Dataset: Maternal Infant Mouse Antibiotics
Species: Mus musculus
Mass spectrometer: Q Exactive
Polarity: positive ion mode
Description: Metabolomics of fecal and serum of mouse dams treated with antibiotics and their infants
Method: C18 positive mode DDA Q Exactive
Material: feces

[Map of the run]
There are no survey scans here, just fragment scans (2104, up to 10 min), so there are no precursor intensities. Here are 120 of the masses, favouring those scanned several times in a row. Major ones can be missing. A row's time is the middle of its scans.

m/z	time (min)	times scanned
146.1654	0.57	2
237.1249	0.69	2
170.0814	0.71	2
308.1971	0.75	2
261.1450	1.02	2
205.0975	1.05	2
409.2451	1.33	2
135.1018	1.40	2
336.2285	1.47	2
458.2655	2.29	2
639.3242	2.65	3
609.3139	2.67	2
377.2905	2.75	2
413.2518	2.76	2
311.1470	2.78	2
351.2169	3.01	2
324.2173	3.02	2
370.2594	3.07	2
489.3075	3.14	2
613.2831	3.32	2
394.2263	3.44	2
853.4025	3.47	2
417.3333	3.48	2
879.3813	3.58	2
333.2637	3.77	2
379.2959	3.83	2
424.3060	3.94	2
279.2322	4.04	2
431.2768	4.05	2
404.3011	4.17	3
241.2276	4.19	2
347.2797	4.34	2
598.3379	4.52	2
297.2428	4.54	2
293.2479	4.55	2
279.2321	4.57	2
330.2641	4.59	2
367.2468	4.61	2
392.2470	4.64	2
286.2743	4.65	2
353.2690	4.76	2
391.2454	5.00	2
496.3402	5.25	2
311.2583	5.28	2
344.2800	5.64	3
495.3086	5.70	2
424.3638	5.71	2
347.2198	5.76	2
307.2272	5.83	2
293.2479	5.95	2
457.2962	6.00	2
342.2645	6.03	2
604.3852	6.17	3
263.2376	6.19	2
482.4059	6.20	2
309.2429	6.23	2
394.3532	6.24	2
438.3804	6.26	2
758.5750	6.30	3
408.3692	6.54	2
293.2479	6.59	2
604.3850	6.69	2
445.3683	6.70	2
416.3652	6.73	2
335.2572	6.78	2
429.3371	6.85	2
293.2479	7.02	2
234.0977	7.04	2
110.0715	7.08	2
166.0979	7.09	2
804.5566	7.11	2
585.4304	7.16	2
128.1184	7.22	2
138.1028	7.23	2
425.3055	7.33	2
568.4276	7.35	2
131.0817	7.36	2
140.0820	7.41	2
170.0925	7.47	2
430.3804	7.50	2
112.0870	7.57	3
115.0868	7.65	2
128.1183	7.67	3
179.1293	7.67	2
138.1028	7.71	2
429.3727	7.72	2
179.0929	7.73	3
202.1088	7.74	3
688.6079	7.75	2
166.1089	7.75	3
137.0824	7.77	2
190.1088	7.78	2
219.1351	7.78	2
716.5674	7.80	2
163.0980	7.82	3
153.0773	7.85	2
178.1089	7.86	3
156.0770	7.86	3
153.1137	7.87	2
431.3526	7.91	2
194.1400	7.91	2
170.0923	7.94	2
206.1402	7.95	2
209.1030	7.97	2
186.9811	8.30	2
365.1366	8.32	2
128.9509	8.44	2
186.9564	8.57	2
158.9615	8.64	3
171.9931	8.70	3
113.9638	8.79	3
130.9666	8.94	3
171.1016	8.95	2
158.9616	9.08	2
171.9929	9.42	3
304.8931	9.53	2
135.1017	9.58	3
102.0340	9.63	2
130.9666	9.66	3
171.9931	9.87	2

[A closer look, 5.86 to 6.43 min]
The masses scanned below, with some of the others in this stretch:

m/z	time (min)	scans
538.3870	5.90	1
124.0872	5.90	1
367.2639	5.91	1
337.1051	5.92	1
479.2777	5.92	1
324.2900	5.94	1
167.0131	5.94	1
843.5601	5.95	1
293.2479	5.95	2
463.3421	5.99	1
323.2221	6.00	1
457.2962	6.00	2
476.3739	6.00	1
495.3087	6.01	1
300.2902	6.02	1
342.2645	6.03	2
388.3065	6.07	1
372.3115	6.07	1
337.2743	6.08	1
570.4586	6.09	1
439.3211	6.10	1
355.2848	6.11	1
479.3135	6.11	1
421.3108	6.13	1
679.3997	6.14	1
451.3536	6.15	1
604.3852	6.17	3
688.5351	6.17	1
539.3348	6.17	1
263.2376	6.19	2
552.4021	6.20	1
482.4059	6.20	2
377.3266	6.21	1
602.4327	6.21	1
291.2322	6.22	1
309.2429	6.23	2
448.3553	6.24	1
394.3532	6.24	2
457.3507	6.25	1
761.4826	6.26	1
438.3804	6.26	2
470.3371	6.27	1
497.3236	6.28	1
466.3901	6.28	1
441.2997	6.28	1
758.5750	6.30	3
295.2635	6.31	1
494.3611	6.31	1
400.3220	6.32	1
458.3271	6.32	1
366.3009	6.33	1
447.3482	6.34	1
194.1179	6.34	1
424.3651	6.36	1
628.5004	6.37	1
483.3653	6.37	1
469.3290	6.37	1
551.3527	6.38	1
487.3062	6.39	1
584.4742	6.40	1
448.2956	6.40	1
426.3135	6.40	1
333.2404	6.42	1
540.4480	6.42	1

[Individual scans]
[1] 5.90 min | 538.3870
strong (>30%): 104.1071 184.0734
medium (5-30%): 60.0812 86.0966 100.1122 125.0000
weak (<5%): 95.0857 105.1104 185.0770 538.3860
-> [M+H]+ of LPC 19:0, C27H56NO7P (rule-based lipid annotation). The spectrum gives chain length, not branching or attachment site.
Peaks:
538.3860 = C27H57NO7P+ precursor
184.0734 = C5H15NO4P+
125.0000 = C2H6O4P+
104.1071 = C5H14NO+
100.1122 = C6H14N+
86.0966 = C5H12N+
60.0812 = C3H10N+

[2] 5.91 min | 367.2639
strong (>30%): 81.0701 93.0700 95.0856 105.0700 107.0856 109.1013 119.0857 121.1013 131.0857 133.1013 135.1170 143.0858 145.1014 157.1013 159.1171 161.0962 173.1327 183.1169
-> Composition C25H35O2+; not identified further. Confidence 0.99. Class: Prenol lipids.
Peaks:
183.1169 = C14H15+
173.1327 = C13H17+
161.0962 = C11H13O+
159.1171 = C12H15+
157.1013 = C12H13+
145.1014 = C11H13+
143.0858 = C11H11+
135.1170 = C10H15+
133.1013 = C10H13+
131.0857 = C10H11+
121.1013 = C9H13+
119.0857 = C9H11+
109.1013 = C8H13+
107.0856 = C8H11+
105.0700 = C8H9+
95.0856 = C7H11+
93.0700 = C7H9+
81.0701 = C6H9+
Ranked candidates:
CC(C=O)=CC=CC=C(C)C=CC=C(C)C=CC1C(C)=CC(O)CC1(C)C as [M+H]+: 19%
CC(C=O)=CC=CC=C(C)C=CC=C(C)C=CC1(O)C(C)(C)CCCC1(C)O as [M+H-H2O]+: 8%
not listed: 73%

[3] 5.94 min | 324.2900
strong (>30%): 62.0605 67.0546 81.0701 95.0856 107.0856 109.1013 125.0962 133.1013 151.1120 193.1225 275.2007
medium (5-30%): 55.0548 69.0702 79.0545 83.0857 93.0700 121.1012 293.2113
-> Level 3: NAE 18:2 | C20H37NO2 | [M+H]+.
Peaks:
151.1120 = C10H15O+
133.1013 = C10H13+
125.0962 = C8H13O+
121.1012 = C9H13+
109.1013 = C8H13+
107.0856 = C8H11+
95.0856 = C7H11+
93.0700 = C7H9+
83.0857 = C6H11+
81.0701 = C6H9+
79.0545 = C6H7+
69.0702 = C5H9+
67.0546 = C5H7+
62.0605 = C2H8NO+
55.0548 = C4H7+

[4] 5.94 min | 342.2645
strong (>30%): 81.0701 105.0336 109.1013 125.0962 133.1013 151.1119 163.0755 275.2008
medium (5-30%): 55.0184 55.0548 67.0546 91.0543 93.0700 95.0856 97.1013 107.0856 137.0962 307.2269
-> Composition C19H36NO4+; not identified further. Confidence 0.99.
Peaks:
307.2269 = C19H31O3+ (H2O + NH3 lost)
275.2008 = C18H27O2+
163.0755 = C10H11O2+
151.1119 = C10H15O+
137.0962 = C9H13O+
133.1013 = C10H13+
125.0962 = C8H13O+
109.1013 = C8H13+
107.0856 = C8H11+
105.0336 = C7H5O+
97.1013 = C7H13+
95.0856 = C7H11+
93.0700 = C7H9+
91.0543 = C7H7+
81.0701 = C6H9+
67.0546 = C5H7+
55.0548 = C4H7+
55.0184 = C3H3O+

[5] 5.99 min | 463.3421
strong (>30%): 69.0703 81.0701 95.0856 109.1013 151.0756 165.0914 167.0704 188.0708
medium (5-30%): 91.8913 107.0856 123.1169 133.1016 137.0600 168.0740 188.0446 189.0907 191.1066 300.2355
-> Composition C28H47O5+; not identified further. Confidence 0.99.
Peaks:
191.1066 = C12H15O2+
189.0907 = C12H13O2+
167.0704 = C9H11O3+
165.0914 = C10H13O2+
151.0756 = C9H11O2+
137.0600 = C8H9O2+
133.1016 = C10H13+
123.1169 = C9H15+
109.1013 = C8H13+
107.0856 = C8H11+
95.0856 = C7H11+
81.0701 = C6H9+
69.0703 = C5H9+

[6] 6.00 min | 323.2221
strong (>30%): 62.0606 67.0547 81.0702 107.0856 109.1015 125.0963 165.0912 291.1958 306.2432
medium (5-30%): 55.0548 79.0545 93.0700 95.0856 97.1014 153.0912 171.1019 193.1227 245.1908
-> A weak lead: FA 18:4;O2 methyl ester, C19H30O4, [M+H]+. Confidence 0.51.
Peaks:
291.1958 = C18H27O3+ (CH4O lost)
245.1908 = C17H25O+ (C2H6O3 lost)
193.1227 = C12H17O2+
171.1019 = C9H15O3+
165.0912 = C10H13O2+
153.0912 = C9H13O2+
125.0963 = C8H13O+
109.1015 = C8H13+
107.0856 = C8H11+
97.1014 = C7H13+
95.0856 = C7H11+
93.0700 = C7H9+
81.0702 = C6H9+
79.0545 = C6H7+
67.0547 = C5H7+
55.0548 = C4H7+

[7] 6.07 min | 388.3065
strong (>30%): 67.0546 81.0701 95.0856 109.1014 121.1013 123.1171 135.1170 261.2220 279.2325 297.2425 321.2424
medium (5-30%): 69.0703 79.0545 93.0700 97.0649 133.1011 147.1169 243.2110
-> Composition C21H42NO5+; not identified further. Another ion of the same compound would help confirm this. Confidence 0.92.
Peaks:
321.2424 = C20H33O3+
297.2425 = C18H33O3+ (C3H9NO2 lost)
279.2325 = C18H31O2+
261.2220 = C18H29O+
243.2110 = C18H27+
147.1169 = C11H15+
135.1170 = C10H15+
133.1011 = C10H13+
123.1171 = C9H15+
121.1013 = C9H13+
109.1014 = C8H13+
97.0649 = C6H9O+
95.0856 = C7H11+
93.0700 = C7H9+
81.0701 = C6H9+
79.0545 = C6H7+
69.0703 = C5H9+
67.0546 = C5H7+

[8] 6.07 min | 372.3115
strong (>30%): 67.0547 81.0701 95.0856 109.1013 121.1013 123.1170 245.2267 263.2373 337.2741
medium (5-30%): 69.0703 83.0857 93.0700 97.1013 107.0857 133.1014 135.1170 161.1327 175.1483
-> Lipid MG 18:2 (C21H38O4, [M+NH4]+), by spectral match. The chain is known only by its carbons and double bonds.
Peaks:
337.2741 = C21H37O3+ (H2O + NH3 lost)
263.2373 = C18H31O+
245.2267 = C18H29+
175.1483 = C13H19+
161.1327 = C12H17+
135.1170 = C10H15+
133.1014 = C10H13+
123.1170 = C9H15+
121.1013 = C9H13+
109.1013 = C8H13+
107.0857 = C8H11+
97.1013 = C7H13+
95.0856 = C7H11+
93.0700 = C7H9+
83.0857 = C6H11+
81.0701 = C6H9+

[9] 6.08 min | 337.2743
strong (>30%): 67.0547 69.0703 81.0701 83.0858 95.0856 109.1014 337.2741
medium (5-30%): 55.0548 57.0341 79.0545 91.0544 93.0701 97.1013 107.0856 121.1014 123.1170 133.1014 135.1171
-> Appears at about the same time as scan 8, and together they fit one molecule, C21H38O4, as [M+NH4]+ there and [M+H-H2O]+ here. The ion is then C21H37O3+.
Peaks:
337.2741 = C21H37O3+ precursor
135.1171 = C10H15+
133.1014 = C10H13+
123.1170 = C9H15+
121.1014 = C9H13+
109.1014 = C8H13+
107.0856 = C8H11+
97.1013 = C7H13+
95.0856 = C7H11+
93.0701 = C7H9+
91.0544 = C7H7+
83.0858 = C6H11+
81.0701 = C6H9+
79.0545 = C6H7+
69.0703 = C5H9+
67.0547 = C5H7+
57.0341 = C3H5O+
55.0548 = C4H7+

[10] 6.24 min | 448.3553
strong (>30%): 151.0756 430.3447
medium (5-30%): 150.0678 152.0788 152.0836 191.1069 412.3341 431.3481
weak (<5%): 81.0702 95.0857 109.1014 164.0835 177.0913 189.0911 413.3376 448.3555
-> Mass differences fit H2O to 430.3447. Small ions: 151.0756 C9H11O2+. Ranked ion formulas (unconfirmed): C24H51NO4P+ 0.46; C26H46N3O3+ 0.12. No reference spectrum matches.

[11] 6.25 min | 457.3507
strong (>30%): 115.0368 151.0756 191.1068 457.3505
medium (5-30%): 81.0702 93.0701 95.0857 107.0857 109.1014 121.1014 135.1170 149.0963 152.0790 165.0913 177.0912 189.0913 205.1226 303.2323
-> Small ions: 165.0913 C10H13O2+, 151.0756 C9H11O2+, 149.0963 C10H13O+, 135.1170 C10H15+, 121.1014 C9H13+, 109.1014 C8H13+, 107.0857 C8H11+, 95.0857 C7H11+, 93.0701 C7H9+, 81.0702 C6H9+. No formula scored well. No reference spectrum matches.

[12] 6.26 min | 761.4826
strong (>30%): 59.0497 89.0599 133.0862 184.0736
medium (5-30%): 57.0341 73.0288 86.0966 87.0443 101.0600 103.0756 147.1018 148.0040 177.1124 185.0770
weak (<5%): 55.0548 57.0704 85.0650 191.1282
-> Small ions: 147.1018 C7H15O3+, 133.0862 C6H13O3+, 103.0756 C5H11O2+, 101.0600 C5H9O2+, 89.0599 C4H9O2+, 87.0443 C4H7O2+, 86.0966 C5H12N+, 73.0288 C3H5O2+, 59.0497 C3H7O+, 57.0341 C3H5O+. Possible markers: 133.0862 (polyethylene glycol unit), 89.0599 (polyethylene glycol unit). No formula scored well. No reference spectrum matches.

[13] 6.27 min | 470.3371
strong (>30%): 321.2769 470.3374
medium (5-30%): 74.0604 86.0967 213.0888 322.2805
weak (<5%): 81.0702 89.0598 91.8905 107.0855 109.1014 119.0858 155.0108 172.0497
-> Small ions: 86.0967 C5H12N+, 74.0604 C3H8NO+. No formula scored well. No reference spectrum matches.

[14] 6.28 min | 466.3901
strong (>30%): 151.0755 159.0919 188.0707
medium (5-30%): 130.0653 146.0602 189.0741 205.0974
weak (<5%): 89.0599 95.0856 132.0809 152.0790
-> Likely formula C28H48O4 ([M+NH4]+, ion C28H52NO4+).

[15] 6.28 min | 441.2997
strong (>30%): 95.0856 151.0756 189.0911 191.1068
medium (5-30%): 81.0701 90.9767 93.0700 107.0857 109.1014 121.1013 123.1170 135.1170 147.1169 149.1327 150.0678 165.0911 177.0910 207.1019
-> Ion formula probably C28H41O4+. Confidence 0.69.
Peaks:
207.1019 = C12H15O3+
191.1068 = C12H15O2+
189.0911 = C12H13O2+
177.0910 = C11H13O2+
165.0911 = C10H13O2+
151.0756 = C9H11O2+
150.0678 = C9H10O2+•
149.1327 = C11H17+
147.1169 = C11H15+
135.1170 = C10H15+
123.1170 = C9H15+
121.1013 = C9H13+
109.1014 = C8H13+
107.0857 = C8H11+
95.0856 = C7H11+
93.0700 = C7H9+
81.0701 = C6H9+
Ranked candidates for C28H40O4 [M+H]+:
13'-carboxy-gamma-tocotrienol, CC(=CCCC(C)=CCCC1(C)CCc2cc(O)c(C)c(C)c2O1)CCC=C(C)C(=O)O: 33%
CC(=CCCC1(C)CCc2cc(O)cc(C)c2O1)CCC=C(C)CC(C)C=C(C)C(=O)O: 5%
CC(=CCCC(C)=CCCC1(C)CCc2c(C)c(O)cc(C)c2O1)CCC=C(C)C(=O)O: 3%
not listed: 59%

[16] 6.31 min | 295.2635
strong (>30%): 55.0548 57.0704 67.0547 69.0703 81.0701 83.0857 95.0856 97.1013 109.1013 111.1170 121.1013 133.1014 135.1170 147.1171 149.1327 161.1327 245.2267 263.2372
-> A weak lead: FA 18:1;O methyl ester, C19H36O3, [M+H-H2O]+. Confidence 0.66.
Peaks:
263.2372 = C18H31O+ (CH4O lost)
245.2267 = C18H29+
161.1327 = C12H17+
149.1327 = C11H17+
147.1171 = C11H15+
135.1170 = C10H15+
133.1014 = C10H13+
121.1013 = C9H13+
111.1170 = C8H15+
109.1013 = C8H13+
97.1013 = C7H13+
95.0856 = C7H11+
83.0857 = C6H11+
81.0701 = C6H9+
69.0703 = C5H9+
67.0547 = C5H7+
57.0704 = C4H9+
55.0548 = C4H7+

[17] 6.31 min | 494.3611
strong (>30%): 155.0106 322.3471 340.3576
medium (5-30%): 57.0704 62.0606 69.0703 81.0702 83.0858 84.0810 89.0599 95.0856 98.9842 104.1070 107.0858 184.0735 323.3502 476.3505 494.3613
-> A weak lead: LPE O-20:1, C25H52NO6P, [M+H]+. Confidence 0.61.
Peaks:
494.3613 = C25H53NO6P+ precursor
476.3505 = C25H51NO5P+ (H2O lost)
340.3576 = C22H46NO+
322.3471 = C22H44N+
184.0735 = C5H15NO4P+
155.0106 = C3H8O5P+
107.0858 = C8H11+
104.1070 = C5H14NO+
98.9842 = H4O4P+
95.0856 = C7H11+
84.0810 = C5H10N+
83.0858 = C6H11+
81.0702 = C6H9+
69.0703 = C5H9+
62.0606 = C2H8NO+
57.0704 = C4H9+

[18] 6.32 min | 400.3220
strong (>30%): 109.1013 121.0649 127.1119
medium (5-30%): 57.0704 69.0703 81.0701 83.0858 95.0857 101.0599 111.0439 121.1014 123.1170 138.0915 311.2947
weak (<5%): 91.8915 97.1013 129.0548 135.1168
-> Composition C26H42NO2+; not identified further. Confidence 0.99.
Peaks:
311.2947 = C20H39O2+ (C6H3N lost)
138.0915 = C8H12NO+
127.1119 = C8H15O+
123.1170 = C9H15+
121.1014 = C9H13+
121.0649 = C8H9O+
111.0439 = C6H7O2+
109.1013 = C8H13+
101.0599 = C5H9O2+
97.1013 = C7H13+
95.0857 = C7H11+
83.0858 = C6H11+
81.0701 = C6H9+
69.0703 = C5H9+
57.0704 = C4H9+

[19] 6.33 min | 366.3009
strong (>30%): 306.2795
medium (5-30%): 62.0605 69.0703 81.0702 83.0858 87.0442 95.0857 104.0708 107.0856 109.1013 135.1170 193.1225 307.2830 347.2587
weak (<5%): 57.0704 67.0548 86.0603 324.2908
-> Likely formula C22H39NO3 ([M+H]+, ion C22H40NO3+). Confidence 0.80. Class: Fatty Acyls.
Peaks:
324.2908 = C20H38NO2+ (C2H2O lost)
306.2795 = C20H36NO+ (C2H4O2 lost)
193.1225 = C12H17O2+
135.1170 = C10H15+
109.1013 = C8H13+
107.0856 = C8H11+
104.0708 = C4H10NO2+
95.0857 = C7H11+
87.0442 = C4H7O2+
86.0603 = C4H8NO+
83.0858 = C6H11+
81.0702 = C6H9+
69.0703 = C5H9+
67.0548 = C5H7+
62.0605 = C2H8NO+
57.0704 = C4H9+
Ranked candidates for C22H39NO3 [M+H]+:
CCCCCC=CCC=CCCCCCCCC(=O)NCCOC(C)=O (in silico): 22%
not listed: 78%

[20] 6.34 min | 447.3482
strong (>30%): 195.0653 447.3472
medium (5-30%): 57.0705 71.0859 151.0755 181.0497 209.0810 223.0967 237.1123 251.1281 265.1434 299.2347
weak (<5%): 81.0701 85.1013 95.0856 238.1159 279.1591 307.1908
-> Ion formula probably C28H47O4+. This scan alone may not settle the call. Confidence 0.88.
Peaks:
447.3472 = C28H47O4+ precursor
307.1908 = C18H27O4+
279.1591 = C16H23O4+
265.1434 = C15H21O4+
251.1281 = C14H19O4+
237.1123 = C13H17O4+
223.0967 = C12H15O4+
209.0810 = C11H13O4+
195.0653 = C10H11O4+
181.0497 = C9H9O4+
151.0755 = C9H11O2+
95.0856 = C7H11+
85.1013 = C6H13+
81.0701 = C6H9+
71.0859 = C5H11+
57.0705 = C4H9+

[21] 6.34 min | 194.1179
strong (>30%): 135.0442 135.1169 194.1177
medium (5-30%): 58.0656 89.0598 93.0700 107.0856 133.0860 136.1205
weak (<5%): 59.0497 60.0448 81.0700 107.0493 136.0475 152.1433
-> Ion formula probably C11H16NO2+. Confidence 0.80.
Peaks:
194.1177 = C11H16NO2+ precursor
135.1169 = C10H15+ (CHNO2 lost)
135.0442 = C8H7O2+ (C3H9N lost)
107.0856 = C8H11+ (C3H5NO2 lost)
107.0493 = C7H7O+ (C4H9NO lost)
93.0700 = C7H9+
60.0448 = C2H6NO+
59.0497 = C3H7O+
58.0656 = C3H8N+

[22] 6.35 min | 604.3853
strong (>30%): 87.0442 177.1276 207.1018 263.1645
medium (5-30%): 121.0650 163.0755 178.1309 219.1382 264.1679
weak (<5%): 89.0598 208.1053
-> Likely Cc1cc(CCC(=O)OCCOCCOCCOC(=O)CCc2cc(C)c(O)c(C(C)(C)C)c2)cc(C(C)(C)C)c1O (C34H50O8, [M+NH4]+). Confidence 0.85. Class: Benzene and substituted derivatives.
Peaks:
263.1645 = C16H23O3+ (piece *CCOC(=O)CCc1cc(C)c(O)c(C(C)(C)C)c1)
219.1382 = C14H19O2+ (piece *C(=O)CCc1cc(C)c(O)c(C(C)(C)C)c1)
207.1018 = C12H15O3+
177.1276 = C12H17O+ (piece *Cc1cc(C)c(O)c(C(C)(C)C)c1)
163.0755 = C10H11O2+
121.0650 = C8H9O+
87.0442 = C4H7O2+
Ranked candidates for C34H50O8 [M+NH4]+:
Cc1cc(CCC(=O)OCCOCCOCCOC(=O)CCc2cc(C)c(O)c(C(C)(C)C)c2)cc(C(C)(C)C)c1O: 85%
not listed: 15%

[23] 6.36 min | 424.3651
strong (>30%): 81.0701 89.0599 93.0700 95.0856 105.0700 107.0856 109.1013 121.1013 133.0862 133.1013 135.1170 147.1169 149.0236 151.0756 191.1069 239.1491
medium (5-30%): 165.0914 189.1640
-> Composition C22H50NO6+; not identified further. This scan alone may not settle the call. Confidence 0.91.
Peaks:
239.1491 = C10H23O6+
189.1640 = C14H21+
165.0914 = C10H13O2+
151.0756 = C9H11O2+
147.1169 = C11H15+
135.1170 = C10H15+
133.1013 = C10H13+
121.1013 = C9H13+
109.1013 = C8H13+
107.0856 = C8H11+
105.0700 = C8H9+
95.0856 = C7H11+
93.0700 = C7H9+
81.0701 = C6H9+

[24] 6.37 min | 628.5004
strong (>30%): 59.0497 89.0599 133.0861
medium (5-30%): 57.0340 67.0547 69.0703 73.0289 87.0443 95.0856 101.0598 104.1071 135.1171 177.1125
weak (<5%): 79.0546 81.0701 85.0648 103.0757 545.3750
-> [M+NH4]+ of C32H66O10; a weak lead is CCCCCCCCCCCCCCOCCOCCOCCOCCOCCOCCOCCOCCOCCO or something close to it. Confidence 0.59.
Peaks:
177.1125 = C8H17O4+
135.1171 = C10H15+
133.0861 = C6H13O3+
103.0757 = C5H11O2+
101.0598 = C5H9O2+
95.0856 = C7H11+
89.0599 = C4H9O2+
87.0443 = C4H7O2+
85.0648 = C5H9O+
81.0701 = C6H9+
79.0546 = C6H7+
73.0289 = C3H5O2+
69.0703 = C5H9+
67.0547 = C5H7+
59.0497 = C3H7O+
57.0340 = C3H5O+

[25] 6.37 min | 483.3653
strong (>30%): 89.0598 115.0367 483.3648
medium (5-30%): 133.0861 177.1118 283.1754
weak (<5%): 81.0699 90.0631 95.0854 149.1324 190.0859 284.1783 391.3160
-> Likely formula C26H52O6 ([M+Na]+, ion C26H52NaO6+). Confidence 0.79.
Peaks:
483.3648 = C26H52NaO6+ precursor
115.0367 = C3H8NaO3+
95.0854 = C7H11+
81.0699 = C6H9+

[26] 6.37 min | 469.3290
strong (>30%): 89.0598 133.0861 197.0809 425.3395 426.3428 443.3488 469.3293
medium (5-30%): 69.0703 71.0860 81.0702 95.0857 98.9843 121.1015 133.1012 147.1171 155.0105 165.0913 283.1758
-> Likely formula C28H46O4 ([M+Na]+, ion C28H46NaO4+). Confidence 0.72.
Peaks:
469.3293 = C28H46NaO4+ precursor
425.3395 = C27H46NaO2+ (CO2 lost)
197.0809 = C10H13O4+
165.0913 = C10H13O2+
147.1171 = C11H15+
133.1012 = C10H13+
121.1015 = C9H13+
95.0857 = C7H11+
81.0702 = C6H9+
71.0860 = C5H11+
69.0703 = C5H9+

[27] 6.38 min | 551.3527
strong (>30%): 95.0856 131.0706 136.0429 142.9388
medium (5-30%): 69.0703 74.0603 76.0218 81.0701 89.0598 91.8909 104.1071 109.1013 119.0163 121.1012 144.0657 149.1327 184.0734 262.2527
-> Small ions: 149.1327 C11H17+, 144.0657 C6H10NO3+, 131.0706 C6H11O3+, 121.1012 C9H13+, 109.1013 C8H13+, 104.1071 C5H14NO+, 95.0856 C7H11+, 89.0598 C4H9O2+, 81.0701 C6H9+, 74.0603 C3H8NO+, 69.0703 C5H9+. Possible markers: 104.1071 (choline). Ranked ion formulas (unconfirmed): C30H51N2O5S+ 0.15. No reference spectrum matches.

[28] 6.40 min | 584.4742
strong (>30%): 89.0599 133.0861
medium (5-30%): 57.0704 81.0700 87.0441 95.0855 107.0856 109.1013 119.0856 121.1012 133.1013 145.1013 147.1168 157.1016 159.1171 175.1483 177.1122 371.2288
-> Ion formula probably C30H66NO9+. Confidence 0.58.
Peaks:
371.2288 = C16H35O9+
177.1122 = C8H17O4+
175.1483 = C13H19+
159.1171 = C12H15+
157.1016 = C12H13+
147.1168 = C11H15+
145.1013 = C11H13+
133.1013 = C10H13+
133.0861 = C6H13O3+
121.1012 = C9H13+
119.0856 = C9H11+
109.1013 = C8H13+
107.0856 = C8H11+
95.0855 = C7H11+
89.0599 = C4H9O2+
87.0441 = C4H7O2+
81.0700 = C6H9+
57.0704 = C4H9+
Ranked candidates for C30H62O9 [M+NH4]+:
CCCCCCCCCCCCCCOCCOCCOCCOCCOCCOCCOCCOCCO: 39%
not listed: 61%

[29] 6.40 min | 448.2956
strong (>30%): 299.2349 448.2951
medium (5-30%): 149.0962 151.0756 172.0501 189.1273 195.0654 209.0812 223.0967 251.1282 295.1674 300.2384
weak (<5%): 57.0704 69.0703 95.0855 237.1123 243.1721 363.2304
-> Small ions: 151.0756 C9H11O2+, 149.0962 C10H13O+, 95.0855 C7H11+, 69.0703 C5H9+, 57.0704 C4H9+. No formula scored well. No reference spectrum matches.

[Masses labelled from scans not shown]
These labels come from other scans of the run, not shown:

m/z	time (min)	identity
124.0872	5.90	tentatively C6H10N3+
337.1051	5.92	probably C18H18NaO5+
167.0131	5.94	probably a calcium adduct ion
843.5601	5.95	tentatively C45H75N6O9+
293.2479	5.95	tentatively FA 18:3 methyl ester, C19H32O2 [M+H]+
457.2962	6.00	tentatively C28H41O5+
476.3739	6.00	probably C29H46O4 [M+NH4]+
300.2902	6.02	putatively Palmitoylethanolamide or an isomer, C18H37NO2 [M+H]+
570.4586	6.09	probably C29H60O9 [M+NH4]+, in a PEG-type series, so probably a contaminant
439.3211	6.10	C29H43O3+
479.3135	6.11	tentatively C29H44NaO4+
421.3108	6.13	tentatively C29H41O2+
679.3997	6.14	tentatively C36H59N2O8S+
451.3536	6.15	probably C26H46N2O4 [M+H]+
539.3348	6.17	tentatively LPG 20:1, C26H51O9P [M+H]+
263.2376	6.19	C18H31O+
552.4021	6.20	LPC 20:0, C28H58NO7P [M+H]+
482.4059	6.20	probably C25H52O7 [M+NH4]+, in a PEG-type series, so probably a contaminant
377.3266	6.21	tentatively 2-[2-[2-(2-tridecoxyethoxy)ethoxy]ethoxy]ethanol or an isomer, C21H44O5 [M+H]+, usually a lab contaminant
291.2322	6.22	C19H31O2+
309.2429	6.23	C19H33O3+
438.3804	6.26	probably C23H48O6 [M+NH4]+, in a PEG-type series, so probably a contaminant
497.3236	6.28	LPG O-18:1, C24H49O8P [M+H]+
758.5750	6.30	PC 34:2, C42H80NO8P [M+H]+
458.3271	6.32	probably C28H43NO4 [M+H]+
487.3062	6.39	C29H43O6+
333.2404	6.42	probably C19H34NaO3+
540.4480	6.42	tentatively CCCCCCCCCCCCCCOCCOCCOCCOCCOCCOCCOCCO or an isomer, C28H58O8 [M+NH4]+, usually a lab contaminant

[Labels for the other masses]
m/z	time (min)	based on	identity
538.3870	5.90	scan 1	LPC 19:0, C27H56NO7P [M+H]+
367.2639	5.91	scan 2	C25H35O2+
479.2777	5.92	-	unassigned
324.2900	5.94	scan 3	NAE 18:2, C20H37NO2 [M+H]+
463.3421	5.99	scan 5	C28H47O5+
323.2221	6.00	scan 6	tentatively FA 18:4;O2 methyl ester, C19H30O4 [M+H]+
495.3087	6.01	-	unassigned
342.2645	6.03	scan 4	C19H36NO4+
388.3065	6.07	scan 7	probably C21H42NO5+
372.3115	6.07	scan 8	putatively MG 18:2, C21H38O4 [M+NH4]+
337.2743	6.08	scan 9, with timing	probably [M+H-H2O]+ of the molecule that gives 372.3115 (putatively MG 18:2)
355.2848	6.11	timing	probably [M+H]+ of the molecule that gives 372.3115 (putatively MG 18:2)
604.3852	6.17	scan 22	likely Cc1cc(CCC(=O)OCCOCCOCCOC(=O)CCc2cc(C)c(O)c(C(C)(C)C)c2)cc(C(C)(C)C)c1O, C34H50O8 [M+NH4]+, usually a lab contaminant
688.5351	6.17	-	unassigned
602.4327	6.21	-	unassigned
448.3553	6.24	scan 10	unassigned
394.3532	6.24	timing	probably [M+NH4]+ of the molecule that gives 377.3266 (C21H44O5), usually a lab contaminant
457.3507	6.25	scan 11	unassigned
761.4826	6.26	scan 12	unassigned
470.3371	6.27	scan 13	unassigned
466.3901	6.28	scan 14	probably C28H48O4 [M+NH4]+
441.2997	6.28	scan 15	tentatively C28H41O4+
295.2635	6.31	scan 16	tentatively FA 18:1;O methyl ester, C19H36O3 [M+H-H2O]+
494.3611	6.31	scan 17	tentatively LPE O-20:1, C25H52NO6P [M+H]+
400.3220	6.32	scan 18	C26H42NO2+
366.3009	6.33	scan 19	probably C22H39NO3 [M+H]+
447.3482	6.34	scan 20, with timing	probably [M+H]+ of the molecule that gives 469.3290 (C28H46O4)
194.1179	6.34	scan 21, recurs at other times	tentatively C11H16NO2+ (perhaps background, or a peak's tail)
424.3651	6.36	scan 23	probably C22H50NO6+
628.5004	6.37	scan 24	tentatively CCCCCCCCCCCCCCOCCOCCOCCOCCOCCOCCOCCOCCOCCO or an isomer, C32H66O10 [M+NH4]+, usually a lab contaminant
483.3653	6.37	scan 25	probably C26H52O6 [M+Na]+
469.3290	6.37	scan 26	probably C28H46O4 [M+Na]+
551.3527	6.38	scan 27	unassigned
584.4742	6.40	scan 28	tentatively C30H66NO9+, in a PEG-type series, so probably a contaminant
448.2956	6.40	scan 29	unassigned
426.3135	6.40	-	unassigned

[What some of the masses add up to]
- At 6.07 min, 3 masses probably come from one molecule, putatively MG 18:2 (C21H38O4): 372.3115 [M+NH4]+, 355.2848 [M+H]+ and 337.2743 [M+H-H2O]+.
- At 6.21 min, 2 masses probably come from one molecule, tentatively 2-[2-[2-(2-tridecoxyethoxy)ethoxy]ethoxy]ethanol or an isomer (C21H44O5), usually a lab contaminant: 377.3266 [M+H]+ and 394.3532 [M+NH4]+.
- At 6.37 min, 2 masses probably come from one molecule, C28H46O4: 469.3290 [M+Na]+ and 447.3482 [M+H]+.